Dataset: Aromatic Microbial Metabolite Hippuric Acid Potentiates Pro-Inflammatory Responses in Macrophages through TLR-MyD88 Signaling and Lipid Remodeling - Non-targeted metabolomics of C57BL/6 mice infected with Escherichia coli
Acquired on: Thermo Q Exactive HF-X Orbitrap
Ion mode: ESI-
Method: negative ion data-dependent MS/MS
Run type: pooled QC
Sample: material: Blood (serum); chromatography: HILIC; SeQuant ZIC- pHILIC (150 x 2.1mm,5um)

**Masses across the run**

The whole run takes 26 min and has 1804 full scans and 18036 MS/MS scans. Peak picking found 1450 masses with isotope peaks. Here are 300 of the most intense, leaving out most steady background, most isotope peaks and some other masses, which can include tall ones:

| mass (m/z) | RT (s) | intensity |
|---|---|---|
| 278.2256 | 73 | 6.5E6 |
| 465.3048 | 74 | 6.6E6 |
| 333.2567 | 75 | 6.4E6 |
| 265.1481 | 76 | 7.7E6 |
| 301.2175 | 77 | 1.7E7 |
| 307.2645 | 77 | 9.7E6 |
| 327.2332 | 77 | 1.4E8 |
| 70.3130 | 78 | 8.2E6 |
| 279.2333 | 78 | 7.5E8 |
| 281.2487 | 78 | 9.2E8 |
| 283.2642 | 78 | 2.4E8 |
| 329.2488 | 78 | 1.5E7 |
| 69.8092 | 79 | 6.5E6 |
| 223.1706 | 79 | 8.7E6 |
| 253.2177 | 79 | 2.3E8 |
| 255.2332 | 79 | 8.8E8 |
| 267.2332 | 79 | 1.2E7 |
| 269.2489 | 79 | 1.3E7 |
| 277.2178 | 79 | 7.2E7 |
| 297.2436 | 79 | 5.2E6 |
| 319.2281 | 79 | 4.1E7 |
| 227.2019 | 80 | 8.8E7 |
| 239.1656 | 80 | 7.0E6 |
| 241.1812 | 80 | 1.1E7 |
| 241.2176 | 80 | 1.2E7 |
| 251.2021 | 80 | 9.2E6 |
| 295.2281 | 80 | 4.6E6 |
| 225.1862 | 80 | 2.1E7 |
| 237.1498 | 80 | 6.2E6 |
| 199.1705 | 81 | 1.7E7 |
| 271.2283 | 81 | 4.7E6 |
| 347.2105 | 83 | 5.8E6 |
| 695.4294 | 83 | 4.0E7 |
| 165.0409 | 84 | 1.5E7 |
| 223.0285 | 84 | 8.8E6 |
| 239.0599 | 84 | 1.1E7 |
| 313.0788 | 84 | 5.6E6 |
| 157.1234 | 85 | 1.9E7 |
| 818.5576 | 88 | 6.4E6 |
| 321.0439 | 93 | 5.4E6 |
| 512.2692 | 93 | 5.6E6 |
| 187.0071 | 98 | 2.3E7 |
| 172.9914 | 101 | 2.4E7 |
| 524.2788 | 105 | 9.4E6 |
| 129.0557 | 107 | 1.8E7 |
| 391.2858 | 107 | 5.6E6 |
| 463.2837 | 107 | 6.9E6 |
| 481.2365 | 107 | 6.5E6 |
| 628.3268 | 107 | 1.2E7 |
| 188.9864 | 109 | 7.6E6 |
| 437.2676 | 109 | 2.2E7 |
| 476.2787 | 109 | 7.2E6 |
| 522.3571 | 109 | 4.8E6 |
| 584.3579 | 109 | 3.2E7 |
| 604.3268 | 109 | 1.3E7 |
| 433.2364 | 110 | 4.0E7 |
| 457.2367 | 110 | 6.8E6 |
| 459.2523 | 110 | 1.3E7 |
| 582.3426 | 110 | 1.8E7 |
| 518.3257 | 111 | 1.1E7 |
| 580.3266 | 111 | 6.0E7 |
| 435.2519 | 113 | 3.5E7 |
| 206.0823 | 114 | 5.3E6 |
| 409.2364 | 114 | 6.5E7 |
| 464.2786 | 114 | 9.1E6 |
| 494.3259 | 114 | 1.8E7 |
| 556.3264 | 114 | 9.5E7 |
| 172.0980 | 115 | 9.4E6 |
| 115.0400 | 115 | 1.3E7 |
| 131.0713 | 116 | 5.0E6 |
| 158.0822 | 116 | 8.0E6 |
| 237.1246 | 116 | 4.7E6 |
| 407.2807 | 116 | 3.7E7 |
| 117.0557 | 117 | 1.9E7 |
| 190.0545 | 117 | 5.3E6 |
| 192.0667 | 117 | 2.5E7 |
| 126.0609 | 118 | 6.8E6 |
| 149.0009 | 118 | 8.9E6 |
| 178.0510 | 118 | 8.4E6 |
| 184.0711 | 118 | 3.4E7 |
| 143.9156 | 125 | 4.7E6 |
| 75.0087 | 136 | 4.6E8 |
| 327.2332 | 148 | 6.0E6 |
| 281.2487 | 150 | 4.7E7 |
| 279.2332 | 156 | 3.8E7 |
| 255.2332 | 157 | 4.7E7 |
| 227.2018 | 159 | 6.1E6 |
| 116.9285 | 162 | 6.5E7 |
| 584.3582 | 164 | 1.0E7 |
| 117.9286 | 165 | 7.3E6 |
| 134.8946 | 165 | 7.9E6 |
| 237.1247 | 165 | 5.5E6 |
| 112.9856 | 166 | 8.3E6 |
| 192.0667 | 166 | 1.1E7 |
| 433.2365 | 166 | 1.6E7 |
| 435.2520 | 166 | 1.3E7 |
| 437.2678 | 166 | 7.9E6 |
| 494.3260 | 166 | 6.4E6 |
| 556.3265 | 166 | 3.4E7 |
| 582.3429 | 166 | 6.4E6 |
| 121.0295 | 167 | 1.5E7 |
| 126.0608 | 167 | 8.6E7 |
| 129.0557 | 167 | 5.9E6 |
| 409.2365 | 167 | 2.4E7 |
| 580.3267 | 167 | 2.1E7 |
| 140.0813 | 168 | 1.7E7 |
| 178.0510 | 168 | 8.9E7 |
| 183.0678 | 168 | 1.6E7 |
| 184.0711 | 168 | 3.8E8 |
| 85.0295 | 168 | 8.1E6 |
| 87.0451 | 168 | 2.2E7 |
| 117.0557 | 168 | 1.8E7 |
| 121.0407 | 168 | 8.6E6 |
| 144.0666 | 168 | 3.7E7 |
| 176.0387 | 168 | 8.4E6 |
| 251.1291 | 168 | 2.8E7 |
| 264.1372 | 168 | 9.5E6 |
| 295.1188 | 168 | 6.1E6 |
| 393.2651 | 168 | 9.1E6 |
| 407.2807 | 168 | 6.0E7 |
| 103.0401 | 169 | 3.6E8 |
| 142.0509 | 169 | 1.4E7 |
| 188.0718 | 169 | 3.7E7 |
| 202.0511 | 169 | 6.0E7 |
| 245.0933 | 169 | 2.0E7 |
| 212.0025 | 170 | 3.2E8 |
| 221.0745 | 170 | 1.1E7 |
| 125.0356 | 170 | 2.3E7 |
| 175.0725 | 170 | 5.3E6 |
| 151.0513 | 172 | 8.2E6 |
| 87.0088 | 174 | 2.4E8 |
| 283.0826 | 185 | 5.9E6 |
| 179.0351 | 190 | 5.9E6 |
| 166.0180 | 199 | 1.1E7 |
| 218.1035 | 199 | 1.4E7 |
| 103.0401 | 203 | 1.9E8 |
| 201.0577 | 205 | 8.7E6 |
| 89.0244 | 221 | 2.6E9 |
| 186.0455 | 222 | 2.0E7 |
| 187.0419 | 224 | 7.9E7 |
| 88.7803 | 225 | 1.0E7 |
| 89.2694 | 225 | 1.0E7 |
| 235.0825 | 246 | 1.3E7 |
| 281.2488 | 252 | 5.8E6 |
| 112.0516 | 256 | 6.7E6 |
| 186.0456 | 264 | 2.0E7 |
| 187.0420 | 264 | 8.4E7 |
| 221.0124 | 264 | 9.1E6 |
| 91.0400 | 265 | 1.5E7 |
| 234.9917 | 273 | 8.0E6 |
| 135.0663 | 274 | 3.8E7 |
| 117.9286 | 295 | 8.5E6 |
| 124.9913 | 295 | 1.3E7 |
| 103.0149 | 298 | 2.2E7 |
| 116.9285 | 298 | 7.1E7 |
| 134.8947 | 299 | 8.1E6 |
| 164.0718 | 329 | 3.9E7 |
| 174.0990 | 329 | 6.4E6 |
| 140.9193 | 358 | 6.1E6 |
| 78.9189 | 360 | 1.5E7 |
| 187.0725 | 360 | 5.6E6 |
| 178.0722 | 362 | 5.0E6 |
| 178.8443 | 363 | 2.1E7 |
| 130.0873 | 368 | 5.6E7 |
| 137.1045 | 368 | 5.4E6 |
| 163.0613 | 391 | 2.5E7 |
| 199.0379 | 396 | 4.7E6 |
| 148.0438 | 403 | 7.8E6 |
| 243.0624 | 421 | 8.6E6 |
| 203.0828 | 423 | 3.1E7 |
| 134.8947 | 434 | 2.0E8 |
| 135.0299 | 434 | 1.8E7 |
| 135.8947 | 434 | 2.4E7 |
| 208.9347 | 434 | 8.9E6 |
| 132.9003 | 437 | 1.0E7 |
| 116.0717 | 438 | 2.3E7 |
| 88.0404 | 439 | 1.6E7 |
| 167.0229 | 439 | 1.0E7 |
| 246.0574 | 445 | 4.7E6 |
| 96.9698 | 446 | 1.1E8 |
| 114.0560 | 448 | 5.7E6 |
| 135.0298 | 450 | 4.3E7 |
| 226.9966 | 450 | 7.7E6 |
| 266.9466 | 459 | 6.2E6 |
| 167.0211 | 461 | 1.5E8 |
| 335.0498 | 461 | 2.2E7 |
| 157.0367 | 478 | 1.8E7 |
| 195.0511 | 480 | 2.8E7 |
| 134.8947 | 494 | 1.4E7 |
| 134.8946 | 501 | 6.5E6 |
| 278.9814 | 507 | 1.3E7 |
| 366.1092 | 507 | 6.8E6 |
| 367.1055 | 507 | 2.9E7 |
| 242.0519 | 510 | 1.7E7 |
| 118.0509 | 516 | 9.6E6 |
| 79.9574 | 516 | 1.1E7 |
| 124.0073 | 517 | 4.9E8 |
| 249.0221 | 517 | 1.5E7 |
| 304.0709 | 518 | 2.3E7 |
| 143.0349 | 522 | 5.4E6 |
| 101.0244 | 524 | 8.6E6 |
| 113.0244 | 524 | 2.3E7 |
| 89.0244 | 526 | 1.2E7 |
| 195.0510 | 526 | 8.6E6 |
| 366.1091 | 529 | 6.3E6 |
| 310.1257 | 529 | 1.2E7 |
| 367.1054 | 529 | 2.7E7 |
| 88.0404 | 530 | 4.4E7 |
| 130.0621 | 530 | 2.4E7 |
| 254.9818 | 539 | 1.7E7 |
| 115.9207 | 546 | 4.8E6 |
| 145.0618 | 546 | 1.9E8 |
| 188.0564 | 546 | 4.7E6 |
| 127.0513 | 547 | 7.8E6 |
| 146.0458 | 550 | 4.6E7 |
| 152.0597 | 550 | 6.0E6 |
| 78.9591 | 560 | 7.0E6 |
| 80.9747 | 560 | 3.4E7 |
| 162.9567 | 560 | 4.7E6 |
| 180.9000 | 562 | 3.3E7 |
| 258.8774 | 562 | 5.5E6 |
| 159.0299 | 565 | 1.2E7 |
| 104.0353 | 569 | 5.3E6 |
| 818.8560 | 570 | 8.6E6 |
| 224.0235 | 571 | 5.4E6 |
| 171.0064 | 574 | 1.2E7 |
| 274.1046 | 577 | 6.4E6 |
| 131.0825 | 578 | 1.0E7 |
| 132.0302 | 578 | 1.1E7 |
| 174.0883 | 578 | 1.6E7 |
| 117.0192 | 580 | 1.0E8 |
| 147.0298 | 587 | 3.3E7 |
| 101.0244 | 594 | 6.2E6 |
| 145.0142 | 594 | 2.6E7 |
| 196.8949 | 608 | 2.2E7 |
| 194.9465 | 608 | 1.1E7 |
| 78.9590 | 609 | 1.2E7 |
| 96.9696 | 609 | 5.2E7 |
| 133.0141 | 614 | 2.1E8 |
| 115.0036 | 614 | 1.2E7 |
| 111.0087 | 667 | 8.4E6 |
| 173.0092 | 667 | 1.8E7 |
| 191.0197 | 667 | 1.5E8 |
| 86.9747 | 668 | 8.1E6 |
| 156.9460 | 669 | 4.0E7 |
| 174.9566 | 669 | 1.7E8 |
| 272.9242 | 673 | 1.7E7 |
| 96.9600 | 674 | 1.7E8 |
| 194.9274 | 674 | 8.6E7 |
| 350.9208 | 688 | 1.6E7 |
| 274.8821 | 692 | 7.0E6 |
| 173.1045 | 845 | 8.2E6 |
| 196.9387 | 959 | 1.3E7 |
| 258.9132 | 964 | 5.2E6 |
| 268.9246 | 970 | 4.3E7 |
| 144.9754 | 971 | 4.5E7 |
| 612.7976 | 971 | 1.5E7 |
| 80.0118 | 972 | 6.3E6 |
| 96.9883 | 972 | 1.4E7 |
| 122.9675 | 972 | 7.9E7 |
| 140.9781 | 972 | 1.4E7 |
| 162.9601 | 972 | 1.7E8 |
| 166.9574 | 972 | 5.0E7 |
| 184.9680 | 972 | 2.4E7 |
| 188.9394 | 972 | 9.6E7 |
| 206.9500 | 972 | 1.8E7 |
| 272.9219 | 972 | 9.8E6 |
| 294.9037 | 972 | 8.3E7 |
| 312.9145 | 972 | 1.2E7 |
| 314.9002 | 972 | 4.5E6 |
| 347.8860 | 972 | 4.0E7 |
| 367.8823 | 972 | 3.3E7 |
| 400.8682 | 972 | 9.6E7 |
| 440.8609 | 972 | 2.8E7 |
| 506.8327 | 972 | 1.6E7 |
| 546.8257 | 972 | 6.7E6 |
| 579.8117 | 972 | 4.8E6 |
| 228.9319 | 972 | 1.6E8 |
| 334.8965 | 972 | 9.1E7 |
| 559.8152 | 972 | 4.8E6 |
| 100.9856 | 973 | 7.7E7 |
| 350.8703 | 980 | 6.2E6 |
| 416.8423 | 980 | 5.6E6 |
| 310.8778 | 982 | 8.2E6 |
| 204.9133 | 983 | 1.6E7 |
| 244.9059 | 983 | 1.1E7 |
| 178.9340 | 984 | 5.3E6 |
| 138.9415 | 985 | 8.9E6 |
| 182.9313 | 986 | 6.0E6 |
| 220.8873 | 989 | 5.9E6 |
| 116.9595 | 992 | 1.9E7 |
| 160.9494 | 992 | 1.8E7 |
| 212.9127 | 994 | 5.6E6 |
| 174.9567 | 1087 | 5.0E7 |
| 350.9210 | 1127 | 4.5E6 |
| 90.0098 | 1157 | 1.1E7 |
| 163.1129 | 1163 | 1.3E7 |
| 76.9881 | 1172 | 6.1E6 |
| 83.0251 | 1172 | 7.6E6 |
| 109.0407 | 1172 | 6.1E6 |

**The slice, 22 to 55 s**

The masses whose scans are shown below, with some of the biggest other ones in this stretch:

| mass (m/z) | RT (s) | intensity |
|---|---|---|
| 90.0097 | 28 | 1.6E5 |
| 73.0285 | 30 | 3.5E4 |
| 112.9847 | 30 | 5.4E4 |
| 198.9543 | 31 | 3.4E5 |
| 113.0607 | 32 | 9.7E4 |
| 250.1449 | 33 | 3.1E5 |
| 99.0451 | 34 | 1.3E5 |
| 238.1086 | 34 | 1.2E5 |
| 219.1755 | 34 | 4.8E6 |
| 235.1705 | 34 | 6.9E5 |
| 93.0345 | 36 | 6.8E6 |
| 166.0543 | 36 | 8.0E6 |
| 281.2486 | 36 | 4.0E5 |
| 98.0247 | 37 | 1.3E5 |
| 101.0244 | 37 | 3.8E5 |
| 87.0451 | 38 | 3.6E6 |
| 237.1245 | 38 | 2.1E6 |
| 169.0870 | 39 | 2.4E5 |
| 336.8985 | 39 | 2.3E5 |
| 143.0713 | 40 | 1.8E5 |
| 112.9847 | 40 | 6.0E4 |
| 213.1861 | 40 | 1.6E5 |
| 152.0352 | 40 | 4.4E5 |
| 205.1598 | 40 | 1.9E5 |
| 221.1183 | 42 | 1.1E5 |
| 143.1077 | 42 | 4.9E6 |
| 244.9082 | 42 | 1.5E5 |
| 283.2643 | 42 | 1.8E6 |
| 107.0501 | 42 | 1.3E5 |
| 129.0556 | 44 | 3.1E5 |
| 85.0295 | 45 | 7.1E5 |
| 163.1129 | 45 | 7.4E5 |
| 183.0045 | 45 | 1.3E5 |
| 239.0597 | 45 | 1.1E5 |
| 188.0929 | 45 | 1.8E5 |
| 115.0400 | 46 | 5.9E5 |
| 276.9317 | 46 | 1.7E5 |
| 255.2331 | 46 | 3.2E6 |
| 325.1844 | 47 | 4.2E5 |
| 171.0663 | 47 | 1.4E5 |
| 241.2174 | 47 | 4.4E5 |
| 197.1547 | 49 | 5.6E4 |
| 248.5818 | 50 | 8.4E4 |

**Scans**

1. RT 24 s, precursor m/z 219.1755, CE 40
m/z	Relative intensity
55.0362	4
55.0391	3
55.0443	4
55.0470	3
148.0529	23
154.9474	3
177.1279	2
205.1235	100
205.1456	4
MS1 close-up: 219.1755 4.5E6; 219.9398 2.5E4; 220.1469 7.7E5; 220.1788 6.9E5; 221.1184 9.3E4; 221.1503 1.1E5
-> Best ion formula, uncertain: C15H23O-. Much of the strong signal is not assigned to this ion.

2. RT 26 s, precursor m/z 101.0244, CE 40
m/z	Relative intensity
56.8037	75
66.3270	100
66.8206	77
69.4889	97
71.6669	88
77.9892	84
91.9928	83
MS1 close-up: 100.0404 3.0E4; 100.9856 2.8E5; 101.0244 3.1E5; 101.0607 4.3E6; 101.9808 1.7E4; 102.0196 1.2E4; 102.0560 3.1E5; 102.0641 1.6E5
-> The ion is C4H5O3-. A better scan would help confirm this. The spectrum may be mixed.

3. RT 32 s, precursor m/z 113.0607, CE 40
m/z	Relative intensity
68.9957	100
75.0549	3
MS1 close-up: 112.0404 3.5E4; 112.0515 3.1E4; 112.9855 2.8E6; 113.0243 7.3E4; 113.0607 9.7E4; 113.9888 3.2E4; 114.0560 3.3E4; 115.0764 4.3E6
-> The ion is C6H9O2-. Possibly formed in the source. Much of the strong signal is not assigned to this ion. The spectrum may be mixed.

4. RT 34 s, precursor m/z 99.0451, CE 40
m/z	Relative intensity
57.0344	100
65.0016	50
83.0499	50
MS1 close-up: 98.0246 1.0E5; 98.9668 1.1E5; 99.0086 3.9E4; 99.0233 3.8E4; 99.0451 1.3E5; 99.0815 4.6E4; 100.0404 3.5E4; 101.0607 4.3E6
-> Ion C5H7O2-, likely [M-H]- of C5H8O2; structure open. The spectrum may be mixed.

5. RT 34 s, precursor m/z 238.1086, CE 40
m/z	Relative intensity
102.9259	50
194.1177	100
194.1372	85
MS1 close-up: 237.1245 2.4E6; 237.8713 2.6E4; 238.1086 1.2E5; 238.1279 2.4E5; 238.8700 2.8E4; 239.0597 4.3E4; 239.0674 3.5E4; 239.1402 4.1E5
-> The ion is C12H16NO4-. A better scan would help confirm this. The spectrum may be mixed.

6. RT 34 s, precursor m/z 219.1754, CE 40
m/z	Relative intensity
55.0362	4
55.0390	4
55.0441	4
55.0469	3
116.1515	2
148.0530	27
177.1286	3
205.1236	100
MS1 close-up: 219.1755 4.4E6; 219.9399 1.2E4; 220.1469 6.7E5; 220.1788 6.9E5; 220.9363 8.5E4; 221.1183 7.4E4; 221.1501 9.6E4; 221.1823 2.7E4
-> Best ion formula, uncertain: C15H23O-. Much of the strong signal is not assigned to this ion.

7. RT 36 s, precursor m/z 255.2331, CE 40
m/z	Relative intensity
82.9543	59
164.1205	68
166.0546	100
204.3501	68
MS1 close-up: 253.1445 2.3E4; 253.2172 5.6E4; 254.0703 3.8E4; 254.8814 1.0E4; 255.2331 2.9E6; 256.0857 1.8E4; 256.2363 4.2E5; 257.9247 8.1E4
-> Best ion formula, uncertain: C16H31O2-. Much of the strong signal is not assigned to this ion.

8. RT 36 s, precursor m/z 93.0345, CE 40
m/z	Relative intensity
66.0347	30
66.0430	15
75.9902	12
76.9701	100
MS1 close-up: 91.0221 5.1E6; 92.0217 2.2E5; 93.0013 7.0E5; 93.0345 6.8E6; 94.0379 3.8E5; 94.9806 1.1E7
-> Best ion formula, uncertain: C6H5O-. Much of the strong signal is not assigned to this ion.

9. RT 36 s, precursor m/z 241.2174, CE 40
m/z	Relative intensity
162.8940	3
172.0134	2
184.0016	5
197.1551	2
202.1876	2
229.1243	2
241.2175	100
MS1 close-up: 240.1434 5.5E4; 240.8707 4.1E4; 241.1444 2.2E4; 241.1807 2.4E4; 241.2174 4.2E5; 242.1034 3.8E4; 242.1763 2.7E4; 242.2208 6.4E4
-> Best ion formula, uncertain: C15H29O2-.

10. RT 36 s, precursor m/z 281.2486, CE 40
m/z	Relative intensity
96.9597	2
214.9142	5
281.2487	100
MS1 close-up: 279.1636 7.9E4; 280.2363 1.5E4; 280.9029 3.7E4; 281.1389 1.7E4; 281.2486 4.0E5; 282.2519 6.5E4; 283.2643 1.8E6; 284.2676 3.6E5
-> Best ion formula, uncertain: C18H33O2-. A better scan would help confirm this.

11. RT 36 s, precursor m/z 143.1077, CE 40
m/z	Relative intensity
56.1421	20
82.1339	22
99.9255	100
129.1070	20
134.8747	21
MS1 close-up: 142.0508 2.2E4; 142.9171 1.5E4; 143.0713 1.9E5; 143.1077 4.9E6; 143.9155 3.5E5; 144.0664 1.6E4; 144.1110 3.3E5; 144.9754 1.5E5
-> Best ion formula, uncertain: C8H15O2-. Much of the strong signal is not assigned to this ion.

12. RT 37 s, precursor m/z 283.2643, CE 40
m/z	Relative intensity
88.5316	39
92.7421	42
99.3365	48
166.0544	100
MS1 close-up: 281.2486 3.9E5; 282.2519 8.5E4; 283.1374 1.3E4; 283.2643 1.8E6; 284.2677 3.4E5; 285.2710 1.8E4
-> Best ion formula, uncertain: C18H35O2-. A better scan would help confirm this. Much of the strong signal is not assigned to this ion.

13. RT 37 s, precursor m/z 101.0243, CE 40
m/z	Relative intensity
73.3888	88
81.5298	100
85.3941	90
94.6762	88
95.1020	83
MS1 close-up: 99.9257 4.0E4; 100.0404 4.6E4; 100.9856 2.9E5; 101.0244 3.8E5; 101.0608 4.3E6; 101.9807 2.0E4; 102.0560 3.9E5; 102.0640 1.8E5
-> The ion is C4H5O3-. A better scan would help confirm this. The spectrum may be mixed.

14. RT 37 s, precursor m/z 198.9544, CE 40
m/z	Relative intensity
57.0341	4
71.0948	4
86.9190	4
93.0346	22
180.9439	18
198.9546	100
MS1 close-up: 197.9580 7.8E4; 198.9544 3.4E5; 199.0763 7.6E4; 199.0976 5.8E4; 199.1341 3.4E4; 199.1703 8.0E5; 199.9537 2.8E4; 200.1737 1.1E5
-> Best ion formula, uncertain: C7H5OP2S-. The spectrum may be mixed.

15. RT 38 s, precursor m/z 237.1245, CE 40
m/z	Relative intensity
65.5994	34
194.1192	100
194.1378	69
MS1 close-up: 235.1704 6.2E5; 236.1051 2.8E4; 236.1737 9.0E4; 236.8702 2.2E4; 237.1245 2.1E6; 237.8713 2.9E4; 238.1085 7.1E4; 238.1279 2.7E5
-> The ion is C12H17N2O3-. A better scan would help confirm this. Much of the strong signal is not assigned to this ion.

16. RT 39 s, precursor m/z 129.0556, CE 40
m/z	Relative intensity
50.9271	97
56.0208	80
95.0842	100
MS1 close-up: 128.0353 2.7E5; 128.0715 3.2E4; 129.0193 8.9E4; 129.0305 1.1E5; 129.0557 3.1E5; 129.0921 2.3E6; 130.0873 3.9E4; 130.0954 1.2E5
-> Best ion formula, uncertain: C6H9O3-. The spectrum may be mixed.

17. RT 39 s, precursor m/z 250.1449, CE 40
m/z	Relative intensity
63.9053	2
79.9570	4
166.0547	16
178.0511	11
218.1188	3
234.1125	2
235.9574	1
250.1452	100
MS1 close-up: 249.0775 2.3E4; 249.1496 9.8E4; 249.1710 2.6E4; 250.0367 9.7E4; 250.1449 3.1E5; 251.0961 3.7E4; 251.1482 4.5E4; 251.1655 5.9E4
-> Best ion formula, uncertain: C14H20NO3-.

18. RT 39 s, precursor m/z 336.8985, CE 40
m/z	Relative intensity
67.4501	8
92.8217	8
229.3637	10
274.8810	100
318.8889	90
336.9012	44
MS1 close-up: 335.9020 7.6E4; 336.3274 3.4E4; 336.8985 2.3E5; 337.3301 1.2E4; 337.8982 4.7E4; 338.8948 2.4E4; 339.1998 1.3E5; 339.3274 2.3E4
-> Likely inorganic or metal-containing ion. A better scan would help confirm this. Estimated probability 0.78.

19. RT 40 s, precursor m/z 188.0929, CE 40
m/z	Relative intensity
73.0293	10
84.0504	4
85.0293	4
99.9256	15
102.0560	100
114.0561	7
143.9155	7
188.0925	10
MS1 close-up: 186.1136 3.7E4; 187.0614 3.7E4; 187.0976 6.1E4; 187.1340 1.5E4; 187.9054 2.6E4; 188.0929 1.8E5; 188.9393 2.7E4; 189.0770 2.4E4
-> Ion C8H14NO4-, likely [M-H]- of C8H15NO4; structure open. Estimated probability 0.98. Class: Carboxylic acids and derivatives.
Possible structures for C8H15NO4 [M-H]- (probability): 3-(2-carboxypropylamino)-2-methylpropanoic acid, CC(CNCC(C)C(=O)O)C(=O)O: 0.28; methyl 3-[(3-methoxy-3-oxopropyl)amino]propanoate, COC(=O)CCNCCC(=O)OC: 0.05; other: 0.67
Peaks: 73.0293 C3H5O2- (loss of C5H9NO2); 85.0293 C4H5O2- (loss of C4H9NO2); 102.0560 C4H8NO2- (loss of C4H6O2); 114.0561 C5H8NO2- (loss of C3H6O2); 188.0925 precursor

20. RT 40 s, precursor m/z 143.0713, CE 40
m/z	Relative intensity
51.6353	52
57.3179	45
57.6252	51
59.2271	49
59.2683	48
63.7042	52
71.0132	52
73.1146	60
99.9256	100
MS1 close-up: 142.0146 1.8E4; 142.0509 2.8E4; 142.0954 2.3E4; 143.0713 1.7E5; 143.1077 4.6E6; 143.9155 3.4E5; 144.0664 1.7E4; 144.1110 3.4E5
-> Best ion formula, uncertain: C7H11O3-. A better scan would help confirm this. The spectrum may be mixed.

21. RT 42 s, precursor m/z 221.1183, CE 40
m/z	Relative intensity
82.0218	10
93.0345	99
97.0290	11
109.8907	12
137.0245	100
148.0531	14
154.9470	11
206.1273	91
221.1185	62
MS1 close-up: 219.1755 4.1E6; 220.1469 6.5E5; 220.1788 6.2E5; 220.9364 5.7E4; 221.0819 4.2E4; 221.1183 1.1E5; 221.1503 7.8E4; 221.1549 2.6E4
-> Tentatively Hexyl salicylate, CCCCCCOC(=O)c1ccccc1O or a related isomer (C13H18O3, [M-H]-). Estimated probability 0.50. Class: Benzene and substituted derivatives. The spectrum may be mixed.
Possible structures for C13H18O3 [M-H]- (probability): Hexyl salicylate, CCCCCCOC(=O)c1ccccc1O: 0.38; other: 0.62
Peaks: 93.0345 C6H5O- (loss of C7H12O2); 97.0290 C5H5O2- (loss of C8H12O); 137.0245 C7H5O3- (loss of C6H12); 148.0531 C9H8O2-•; 221.1185 precursor

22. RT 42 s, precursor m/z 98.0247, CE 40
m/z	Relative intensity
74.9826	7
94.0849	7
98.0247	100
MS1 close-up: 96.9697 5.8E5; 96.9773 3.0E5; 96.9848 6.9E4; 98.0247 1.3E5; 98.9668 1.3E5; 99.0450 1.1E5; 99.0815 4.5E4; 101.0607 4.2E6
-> Best ion formula, uncertain: C4H4NO2-. Possibly formed in the source.

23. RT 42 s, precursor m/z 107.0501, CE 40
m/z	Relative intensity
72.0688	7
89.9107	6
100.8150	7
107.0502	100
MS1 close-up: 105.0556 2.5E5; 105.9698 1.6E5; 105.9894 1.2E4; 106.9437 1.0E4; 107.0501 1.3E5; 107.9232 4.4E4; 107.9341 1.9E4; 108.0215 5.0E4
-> The ion is C7H7O-. Possibly formed in the source.

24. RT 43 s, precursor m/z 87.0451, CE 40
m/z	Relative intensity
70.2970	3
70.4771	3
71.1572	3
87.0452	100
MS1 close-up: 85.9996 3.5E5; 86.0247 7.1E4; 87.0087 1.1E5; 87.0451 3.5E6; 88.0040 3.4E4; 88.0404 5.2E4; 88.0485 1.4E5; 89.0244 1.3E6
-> The ion is C4H7O2-. Possibly formed in the source.

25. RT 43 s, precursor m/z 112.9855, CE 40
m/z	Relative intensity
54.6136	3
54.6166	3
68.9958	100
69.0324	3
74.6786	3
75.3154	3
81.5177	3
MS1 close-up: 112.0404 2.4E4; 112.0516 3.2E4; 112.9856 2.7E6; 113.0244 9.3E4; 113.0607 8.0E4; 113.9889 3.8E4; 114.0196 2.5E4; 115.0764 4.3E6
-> [M-H]- of C2HF3O2, probably Trifluoroacetic acid, O=C(O)C(F)(F)F. A better scan would help confirm this. Estimated probability 0.72.
Possible structures for C2HF3O2 [M-H]- (probability): Trifluoroacetic acid, O=C(O)C(F)(F)F: 0.72; other: 0.28
Peaks: 68.9958 CF3- (loss of CO2)

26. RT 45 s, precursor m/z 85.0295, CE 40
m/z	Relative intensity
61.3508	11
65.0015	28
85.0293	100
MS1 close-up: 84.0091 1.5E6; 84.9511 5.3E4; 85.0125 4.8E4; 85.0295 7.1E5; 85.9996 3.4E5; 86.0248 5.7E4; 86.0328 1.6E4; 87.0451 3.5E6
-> The ion is C4H5O2-. A better scan would help confirm this.

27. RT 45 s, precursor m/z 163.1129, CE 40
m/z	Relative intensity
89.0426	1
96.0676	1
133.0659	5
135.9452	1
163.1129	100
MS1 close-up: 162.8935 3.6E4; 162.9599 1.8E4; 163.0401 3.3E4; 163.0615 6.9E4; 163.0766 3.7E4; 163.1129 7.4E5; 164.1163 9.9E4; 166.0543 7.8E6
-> Ion C11H15O-, likely [M-H]- of C11H16O; structure open. Estimated probability 0.98.
Possible structures for C11H16O [M-H]- (probability): 4-tert-Amylphenol, CCC(C)(C)c1ccc(O)cc1: 0.35; other: 0.65
Peaks: 133.0659 C9H9O- (loss of C2H6); 163.1129 precursor

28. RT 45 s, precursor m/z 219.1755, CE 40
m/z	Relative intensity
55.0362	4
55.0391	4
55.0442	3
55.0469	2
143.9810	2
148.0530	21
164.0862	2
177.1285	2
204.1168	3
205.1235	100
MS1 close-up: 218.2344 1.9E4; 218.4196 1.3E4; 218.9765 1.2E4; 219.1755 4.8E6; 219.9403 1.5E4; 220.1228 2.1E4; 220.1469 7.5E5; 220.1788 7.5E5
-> Best ion formula, uncertain: C15H23O-. Much of the strong signal is not assigned to this ion.

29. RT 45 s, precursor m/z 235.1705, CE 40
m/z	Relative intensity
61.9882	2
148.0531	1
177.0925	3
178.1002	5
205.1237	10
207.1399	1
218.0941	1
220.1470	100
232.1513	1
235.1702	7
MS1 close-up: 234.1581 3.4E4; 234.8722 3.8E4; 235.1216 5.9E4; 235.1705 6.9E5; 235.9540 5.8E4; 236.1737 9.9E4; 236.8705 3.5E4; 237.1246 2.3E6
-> Ion C15H23O2-, likely [M-H]- of C15H24O2; structure open. Estimated probability 0.99. Class: Phenols.
Possible structures for C15H24O2 [M-H]- (probability): 2,6-di-tert-butyl-4-methoxyphenol, COc1cc(C(C)(C)C)c(O)c(C(C)(C)C)c1: 0.31; 2,5-Di-tert-butyl-4-methoxyphenol, COc1cc(C(C)(C)C)c(O)cc1C(C)(C)C: 0.16; other: 0.53
Peaks: 205.1237 C13H17O2- (loss of C2H6); 220.1470 C14H20O2-•; 235.1702 precursor

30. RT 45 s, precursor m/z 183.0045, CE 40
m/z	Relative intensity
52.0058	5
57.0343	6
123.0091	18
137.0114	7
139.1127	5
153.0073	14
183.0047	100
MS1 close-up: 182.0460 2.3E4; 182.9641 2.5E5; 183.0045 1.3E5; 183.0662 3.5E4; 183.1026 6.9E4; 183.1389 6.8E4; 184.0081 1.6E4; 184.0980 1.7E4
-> The ion is C6H3N2O5-. The spectrum may be mixed.

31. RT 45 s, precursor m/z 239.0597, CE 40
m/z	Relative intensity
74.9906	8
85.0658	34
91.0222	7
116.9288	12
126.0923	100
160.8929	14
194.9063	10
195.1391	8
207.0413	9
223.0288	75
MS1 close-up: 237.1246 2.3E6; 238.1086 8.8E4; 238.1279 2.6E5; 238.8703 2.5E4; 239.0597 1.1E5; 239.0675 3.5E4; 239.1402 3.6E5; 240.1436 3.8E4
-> No formula scored well. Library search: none. The spectrum may be mixed.

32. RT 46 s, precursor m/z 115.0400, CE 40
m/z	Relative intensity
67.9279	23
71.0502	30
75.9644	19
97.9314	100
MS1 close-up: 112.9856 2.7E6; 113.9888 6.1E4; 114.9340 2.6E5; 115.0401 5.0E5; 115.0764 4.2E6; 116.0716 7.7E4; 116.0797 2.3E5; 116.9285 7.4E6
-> Ion C5H7O3-, likely [M-H]- of C5H8O3; structure open. The spectrum may be mixed.

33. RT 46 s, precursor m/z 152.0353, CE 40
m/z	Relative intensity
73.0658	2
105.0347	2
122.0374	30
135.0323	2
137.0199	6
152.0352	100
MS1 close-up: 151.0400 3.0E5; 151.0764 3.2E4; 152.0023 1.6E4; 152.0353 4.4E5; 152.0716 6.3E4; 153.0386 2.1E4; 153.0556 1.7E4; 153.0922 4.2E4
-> Ion C7H6NO3-, likely [M-H]- of C7H7NO3; structure open.

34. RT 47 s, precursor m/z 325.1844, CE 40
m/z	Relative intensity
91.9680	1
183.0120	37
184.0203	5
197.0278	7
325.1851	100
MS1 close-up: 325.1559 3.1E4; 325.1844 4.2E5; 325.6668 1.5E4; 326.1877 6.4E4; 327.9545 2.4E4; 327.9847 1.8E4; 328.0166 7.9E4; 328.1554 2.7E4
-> Tentatively 4-dodecan-6-ylbenzenesulfonic acid, CCCCCCC(CCCCC)c1ccc(S(=O)(=O)O)cc1 or a related isomer (C18H30O3S, [M-H]-). Estimated probability 0.52. Class: Benzene and substituted derivatives.
Peaks: 183.0120 C8H7O3S- (loss of C10H22); 184.0203 C8H8O3S-•; 197.0278 C9H9O3S- (loss of C9H20); 325.1851 precursor

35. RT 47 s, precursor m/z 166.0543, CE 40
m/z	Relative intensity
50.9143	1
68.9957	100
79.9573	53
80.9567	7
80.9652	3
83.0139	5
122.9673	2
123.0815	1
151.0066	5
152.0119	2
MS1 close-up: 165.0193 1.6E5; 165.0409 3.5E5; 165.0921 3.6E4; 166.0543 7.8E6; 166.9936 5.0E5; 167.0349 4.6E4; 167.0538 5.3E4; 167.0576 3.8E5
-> Best ion formula, uncertain: C5H12NO3S-. A better scan would help confirm this. Much of the strong signal is not assigned to this ion.

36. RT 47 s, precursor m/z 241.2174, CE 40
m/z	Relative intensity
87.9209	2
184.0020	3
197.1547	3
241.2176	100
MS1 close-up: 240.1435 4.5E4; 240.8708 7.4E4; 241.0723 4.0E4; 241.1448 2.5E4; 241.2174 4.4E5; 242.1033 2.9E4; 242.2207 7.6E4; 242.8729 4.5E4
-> Best ion formula, uncertain: C15H29O2-.

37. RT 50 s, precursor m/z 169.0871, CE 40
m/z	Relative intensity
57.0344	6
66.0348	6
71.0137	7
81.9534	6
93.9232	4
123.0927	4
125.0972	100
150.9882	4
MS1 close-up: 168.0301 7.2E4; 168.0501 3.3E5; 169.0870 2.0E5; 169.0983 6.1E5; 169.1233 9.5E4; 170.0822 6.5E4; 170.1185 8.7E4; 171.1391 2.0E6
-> Ion C9H13O3-, likely [M-H]- of C9H14O3; structure open. A better scan would help confirm this. Estimated probability 0.90. The spectrum may be mixed.
Possible structures for C9H14O3 [M-H]- (probability): CC(=O)C1CC(C(=O)O)C1(C)C: 0.13; 2,2-dimethyl-4-oxocyclohexane-1-carboxylic acid, CC1(C)CC(=O)CCC1C(=O)O: 0.07; 3,3-dimethyl-4-oxocyclohexane-1-carboxylic acid, CC1(C)CC(C(=O)O)CCC1=O: 0.04; 2,2-dimethyl-5-oxocyclohexane-1-carboxylic acid, CC1(C)CCC(=O)CC1C(=O)O: 0.04; 1-methyl-2-oxabicyclo[2.2.2]octane-3-carboxylic acid, CC12CCC(CC1)C(C(=O)O)O2: 0.03; other: 0.69
Peaks: 57.0344 C3H5O- (loss of C6H8O2); 71.0137 C3H3O2- (loss of C6H10O); 125.0972 C8H13O- (loss of CO2)

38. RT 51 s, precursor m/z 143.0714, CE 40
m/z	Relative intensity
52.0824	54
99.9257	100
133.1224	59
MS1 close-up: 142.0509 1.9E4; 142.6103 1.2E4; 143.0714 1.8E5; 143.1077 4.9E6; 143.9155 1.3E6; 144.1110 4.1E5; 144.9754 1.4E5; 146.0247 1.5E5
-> Best ion formula, uncertain: C7H11O3-. The spectrum may be mixed.

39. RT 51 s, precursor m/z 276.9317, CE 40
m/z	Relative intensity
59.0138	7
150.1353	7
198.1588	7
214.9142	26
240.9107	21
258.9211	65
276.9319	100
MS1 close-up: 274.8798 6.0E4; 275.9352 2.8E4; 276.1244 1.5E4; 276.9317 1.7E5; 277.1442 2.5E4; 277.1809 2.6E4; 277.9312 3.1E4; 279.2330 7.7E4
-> Likely inorganic or metal-containing ion. A better scan would help confirm this. Estimated probability 0.78.

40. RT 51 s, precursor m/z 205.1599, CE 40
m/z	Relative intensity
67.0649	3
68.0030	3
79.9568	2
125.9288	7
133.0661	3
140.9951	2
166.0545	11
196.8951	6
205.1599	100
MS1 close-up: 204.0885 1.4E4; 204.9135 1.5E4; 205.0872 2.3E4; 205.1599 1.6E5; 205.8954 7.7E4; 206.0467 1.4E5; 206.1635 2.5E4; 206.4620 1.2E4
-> Best ion formula, uncertain: C14H21O-. The call may need more than this one scan.

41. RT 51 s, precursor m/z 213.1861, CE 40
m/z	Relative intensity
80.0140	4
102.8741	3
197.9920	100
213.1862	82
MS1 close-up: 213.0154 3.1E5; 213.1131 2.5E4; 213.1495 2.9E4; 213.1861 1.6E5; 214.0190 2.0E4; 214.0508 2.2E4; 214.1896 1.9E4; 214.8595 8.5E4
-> The ion is C13H25O2-. The spectrum may be mixed.

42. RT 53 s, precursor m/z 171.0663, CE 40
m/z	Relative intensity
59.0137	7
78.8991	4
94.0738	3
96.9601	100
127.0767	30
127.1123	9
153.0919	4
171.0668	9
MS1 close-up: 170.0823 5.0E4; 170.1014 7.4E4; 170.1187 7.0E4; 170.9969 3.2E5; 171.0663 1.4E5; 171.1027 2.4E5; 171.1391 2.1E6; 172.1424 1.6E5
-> The ion is C8H11O4-. The spectrum may be mixed.

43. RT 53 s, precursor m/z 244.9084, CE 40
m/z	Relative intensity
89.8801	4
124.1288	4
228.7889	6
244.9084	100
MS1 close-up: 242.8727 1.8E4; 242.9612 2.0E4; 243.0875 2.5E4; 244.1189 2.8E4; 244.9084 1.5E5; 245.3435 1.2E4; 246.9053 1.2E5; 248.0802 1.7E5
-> Best ion formula, uncertain: C8Cl3N2O-. A better scan would help confirm this.

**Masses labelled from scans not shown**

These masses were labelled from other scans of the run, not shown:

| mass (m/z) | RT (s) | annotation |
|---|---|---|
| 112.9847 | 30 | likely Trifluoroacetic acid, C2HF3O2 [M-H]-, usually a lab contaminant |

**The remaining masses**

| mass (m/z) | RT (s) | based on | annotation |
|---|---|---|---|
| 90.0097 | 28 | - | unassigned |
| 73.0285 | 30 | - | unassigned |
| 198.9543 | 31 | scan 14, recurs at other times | tentatively C7H5OP2S- (the spectrum may be mixed) (perhaps background, or a peak's tail) |
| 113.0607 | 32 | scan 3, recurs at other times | probably C6H9O2- (the spectrum may be mixed) (perhaps background, or a peak's tail) |
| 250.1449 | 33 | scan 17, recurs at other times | tentatively C14H20NO3- (perhaps background, or a peak's tail) |
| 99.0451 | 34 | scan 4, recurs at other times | probably C5H8O2 [M-H]- (the spectrum may be mixed) (perhaps background, or a peak's tail) |
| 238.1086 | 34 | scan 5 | probably C12H16NO4- (the spectrum may be mixed) |
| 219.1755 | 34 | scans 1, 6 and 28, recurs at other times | tentatively C15H23O- (the spectrum may be mixed) (perhaps background, or a peak's tail) |
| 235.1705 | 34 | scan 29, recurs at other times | probably C15H24O2 [M-H]- (perhaps background, or a peak's tail) |
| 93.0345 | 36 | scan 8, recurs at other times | tentatively C6H5O- (the spectrum may be mixed) (perhaps background, or a peak's tail) |
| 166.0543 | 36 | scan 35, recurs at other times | tentatively C5H12NO3S- (the spectrum may be mixed) (perhaps background, or a peak's tail) |
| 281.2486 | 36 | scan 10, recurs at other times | tentatively C18H33O2- (perhaps background, or a peak's tail) |
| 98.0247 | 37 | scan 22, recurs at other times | tentatively C4H4NO2- (perhaps background, or a peak's tail) |
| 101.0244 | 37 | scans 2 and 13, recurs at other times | probably C4H5O3- (the spectrum may be mixed) (perhaps background, or a peak's tail) |
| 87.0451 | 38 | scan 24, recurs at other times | probably C4H7O2- (perhaps background, or a peak's tail) |
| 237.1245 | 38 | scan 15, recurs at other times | probably C12H17N2O3- (the spectrum may be mixed) (perhaps background, or a peak's tail) |
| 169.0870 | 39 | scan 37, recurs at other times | probably C9H14O3 [M-H]- (the spectrum may be mixed) (perhaps background, or a peak's tail) |
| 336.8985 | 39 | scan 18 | probably an inorganic or metal-containing ion |
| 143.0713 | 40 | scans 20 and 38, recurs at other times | tentatively C7H11O3- (the spectrum may be mixed) (perhaps background, or a peak's tail) |
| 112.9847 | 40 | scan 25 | likely Trifluoroacetic acid, C2HF3O2 [M-H]-, usually a lab contaminant |
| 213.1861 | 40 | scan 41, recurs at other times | probably C13H25O2- (the spectrum may be mixed) (perhaps background, or a peak's tail) |
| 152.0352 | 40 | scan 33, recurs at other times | probably C7H7NO3 [M-H]- (perhaps background, or a peak's tail) |
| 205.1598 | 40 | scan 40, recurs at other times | tentatively C14H21O- (perhaps background, or a peak's tail) |
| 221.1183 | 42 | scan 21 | tentatively Hexyl salicylate or an isomer, C13H18O3 [M-H]- (the spectrum may be mixed) |
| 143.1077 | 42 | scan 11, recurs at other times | tentatively C8H15O2- (the spectrum may be mixed) (perhaps background, or a peak's tail) |
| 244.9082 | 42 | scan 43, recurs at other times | tentatively C8Cl3N2O- (perhaps background, or a peak's tail) |
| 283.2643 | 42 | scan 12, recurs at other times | tentatively C18H35O2- (the spectrum may be mixed) (perhaps background, or a peak's tail) |
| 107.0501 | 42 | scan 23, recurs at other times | probably C7H7O- (perhaps background, or a peak's tail) |
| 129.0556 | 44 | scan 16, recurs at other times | tentatively C6H9O3- (the spectrum may be mixed) (perhaps background, or a peak's tail) |
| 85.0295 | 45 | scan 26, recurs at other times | probably C4H5O2- (perhaps background, or a peak's tail) |
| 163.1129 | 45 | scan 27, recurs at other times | probably C11H16O [M-H]- (perhaps background, or a peak's tail) |
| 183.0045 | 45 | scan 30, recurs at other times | probably C6H3N2O5- (the spectrum may be mixed) (perhaps background, or a peak's tail) |
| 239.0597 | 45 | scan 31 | unassigned |
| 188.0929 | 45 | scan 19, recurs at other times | probably C8H15NO4 [M-H]- (perhaps background, or a peak's tail) |
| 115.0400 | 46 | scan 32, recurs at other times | probably C5H8O3 [M-H]- (the spectrum may be mixed) (perhaps background, or a peak's tail) |
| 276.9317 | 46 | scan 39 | probably an inorganic or metal-containing ion |
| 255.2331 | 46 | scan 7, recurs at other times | tentatively C16H31O2- (the spectrum may be mixed) (perhaps background, or a peak's tail) |
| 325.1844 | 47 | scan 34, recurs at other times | tentatively 4-dodecan-6-ylbenzenesulfonic acid or an isomer, C18H30O3S [M-H]-, usually a lab contaminant (perhaps background, or a peak's tail) |
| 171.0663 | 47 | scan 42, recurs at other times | probably C8H11O4- (the spectrum may be mixed) (perhaps background, or a peak's tail) |
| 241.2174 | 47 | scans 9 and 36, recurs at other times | tentatively C15H29O2- (perhaps background, or a peak's tail) |
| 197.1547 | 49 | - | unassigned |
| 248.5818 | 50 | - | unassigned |